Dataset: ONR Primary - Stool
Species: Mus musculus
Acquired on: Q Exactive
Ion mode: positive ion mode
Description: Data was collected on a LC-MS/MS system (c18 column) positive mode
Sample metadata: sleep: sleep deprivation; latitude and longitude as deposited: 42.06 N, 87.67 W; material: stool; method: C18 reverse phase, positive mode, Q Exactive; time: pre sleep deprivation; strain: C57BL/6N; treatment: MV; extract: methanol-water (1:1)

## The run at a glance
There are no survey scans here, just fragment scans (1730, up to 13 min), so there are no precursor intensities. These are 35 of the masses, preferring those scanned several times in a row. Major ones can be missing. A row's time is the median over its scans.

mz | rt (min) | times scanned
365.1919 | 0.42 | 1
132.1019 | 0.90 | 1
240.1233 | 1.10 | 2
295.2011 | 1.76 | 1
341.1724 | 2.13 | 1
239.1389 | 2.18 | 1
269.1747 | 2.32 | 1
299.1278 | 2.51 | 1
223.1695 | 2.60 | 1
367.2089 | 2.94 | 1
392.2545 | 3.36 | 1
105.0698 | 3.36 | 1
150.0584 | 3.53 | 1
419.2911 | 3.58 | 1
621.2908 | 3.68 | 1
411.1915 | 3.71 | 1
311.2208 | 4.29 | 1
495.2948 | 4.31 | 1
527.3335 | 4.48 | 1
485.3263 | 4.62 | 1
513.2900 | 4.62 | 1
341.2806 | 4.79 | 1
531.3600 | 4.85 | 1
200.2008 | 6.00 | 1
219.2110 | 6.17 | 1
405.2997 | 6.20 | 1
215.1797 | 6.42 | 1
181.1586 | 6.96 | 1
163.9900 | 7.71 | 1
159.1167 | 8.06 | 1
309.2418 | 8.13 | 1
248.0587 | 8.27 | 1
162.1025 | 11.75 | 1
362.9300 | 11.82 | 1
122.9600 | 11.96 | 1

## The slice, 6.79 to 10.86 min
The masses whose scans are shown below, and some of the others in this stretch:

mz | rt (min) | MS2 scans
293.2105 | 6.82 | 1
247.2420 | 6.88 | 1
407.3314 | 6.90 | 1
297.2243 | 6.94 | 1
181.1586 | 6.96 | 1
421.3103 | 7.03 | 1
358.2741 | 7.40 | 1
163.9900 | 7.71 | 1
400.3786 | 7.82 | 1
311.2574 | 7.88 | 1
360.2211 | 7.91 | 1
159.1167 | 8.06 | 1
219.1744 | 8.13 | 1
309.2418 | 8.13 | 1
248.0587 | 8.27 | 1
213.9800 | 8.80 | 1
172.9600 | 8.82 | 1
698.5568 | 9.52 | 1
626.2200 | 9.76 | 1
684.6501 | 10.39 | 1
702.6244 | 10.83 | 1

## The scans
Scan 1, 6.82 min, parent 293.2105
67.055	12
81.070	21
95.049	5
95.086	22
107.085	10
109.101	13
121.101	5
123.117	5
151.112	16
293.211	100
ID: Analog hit: FA 18:3;O | [M+H]+ | delta -2.0157 | -H2. Formula C18H28O3, [M+H]+. The link is tentative.
Fragment ions:
  67.055 = C5H7+
  81.070 = C6H9+
  95.049 = C6H7O+
  95.086 = C7H11+
  107.085 = C8H11+
  109.101 = C8H13+
  121.101 = C9H13+
  123.117 = C9H15+
  151.112 = C10H15O+
  293.211 = C18H29O3+ (precursor)

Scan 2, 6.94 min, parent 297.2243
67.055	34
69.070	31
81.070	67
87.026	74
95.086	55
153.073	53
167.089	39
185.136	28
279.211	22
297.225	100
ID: Level 4: C18H32OS | [M+H]+.
Fragment ions:
  67.055 = C5H7+
  69.070 = C5H9+
  81.070 = C6H9+
  87.026 = C4H7S+
  95.086 = C7H11+
  153.073 = C9H13S+
  167.089 = C10H15S+
  185.136 = C11H21S+
  297.225 = C18H33OS+ (precursor)

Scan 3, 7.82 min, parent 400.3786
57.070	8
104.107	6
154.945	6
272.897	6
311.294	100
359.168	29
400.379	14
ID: Ion formula probably C24H50NO3+.
Chance of each structure:
  2-hydroxyethyl-dimethyl-(2-octadecanoyloxyethyl)azanium, CCCCCCCCCCCCCCCCCC(=O)OCC[N+](C)(C)CCO as [M]+: 0.17
  Lauric anhydride, CCCCCCCCCCCC(=O)OC(=O)CCCCCCCCCCC as [M+NH4]+: 0.03
  none of these: 0.80
Fragment ions:
  57.070 = C4H9+
  104.107 = C5H14NO+
  311.294 = C20H39O2+
  400.379 = C24H50NO3+ (precursor)

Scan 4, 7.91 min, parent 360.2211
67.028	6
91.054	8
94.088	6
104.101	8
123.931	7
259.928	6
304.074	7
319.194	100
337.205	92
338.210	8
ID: Low-mass fragments fit 91.054 C7H7+, 67.028 C3H3N2+. Formula: undetermined. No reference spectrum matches.

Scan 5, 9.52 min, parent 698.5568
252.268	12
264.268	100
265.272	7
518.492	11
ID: Lipid: HexCer 18:1;O2/16:1 (C40H75NO8, [M+H]+).
Fragment ions:
  252.268 = C17H34N+
  264.268 = C18H34N+
  518.492 = C34H64NO2+

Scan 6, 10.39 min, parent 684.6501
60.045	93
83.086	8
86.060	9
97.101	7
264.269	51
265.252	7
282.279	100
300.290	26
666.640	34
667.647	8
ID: Likely formula C42H85NO5 ([M+H]+, ion C42H86NO5+). Class: Sphingolipids.
Fragment ions:
  60.045 = C2H6NO+
  83.086 = C6H11+
  86.060 = C4H8NO+
  97.101 = C7H13+
  264.269 = C18H34N+
  265.252 = C18H33O+
  282.279 = C18H36NO+
  300.290 = C18H38NO2+
  666.640 = C42H84NO4+

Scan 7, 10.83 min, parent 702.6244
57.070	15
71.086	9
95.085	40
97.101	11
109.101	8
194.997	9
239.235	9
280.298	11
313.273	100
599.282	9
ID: Low-mass fragments fit 109.101 C8H13+, 97.101 C7H13+, 95.085 C7H11+, 71.086 C5H11+, 57.070 C4H9+. Formula: undetermined. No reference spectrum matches.

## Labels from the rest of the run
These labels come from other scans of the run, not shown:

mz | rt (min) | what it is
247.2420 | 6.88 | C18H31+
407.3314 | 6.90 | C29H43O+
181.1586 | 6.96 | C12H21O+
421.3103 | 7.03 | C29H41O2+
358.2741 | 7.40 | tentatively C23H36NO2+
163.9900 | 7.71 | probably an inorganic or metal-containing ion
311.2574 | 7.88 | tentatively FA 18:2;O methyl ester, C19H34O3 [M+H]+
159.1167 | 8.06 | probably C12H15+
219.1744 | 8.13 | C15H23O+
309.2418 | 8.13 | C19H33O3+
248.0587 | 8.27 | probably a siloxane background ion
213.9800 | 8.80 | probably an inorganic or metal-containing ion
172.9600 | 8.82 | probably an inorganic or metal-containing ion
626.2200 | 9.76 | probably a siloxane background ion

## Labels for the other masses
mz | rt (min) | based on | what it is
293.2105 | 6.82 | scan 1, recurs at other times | probably C18H28O3 [M+H]+ (perhaps background, or a peak's tail)
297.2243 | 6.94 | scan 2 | probably C18H32OS [M+H]+
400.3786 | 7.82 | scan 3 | tentatively C24H50NO3+
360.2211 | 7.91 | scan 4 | unknown
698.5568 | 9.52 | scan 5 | HexCer 18:1;O2/16:1, C40H75NO8 [M+H]+
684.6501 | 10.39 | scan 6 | probably C42H85NO5 [M+H]+
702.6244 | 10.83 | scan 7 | unknown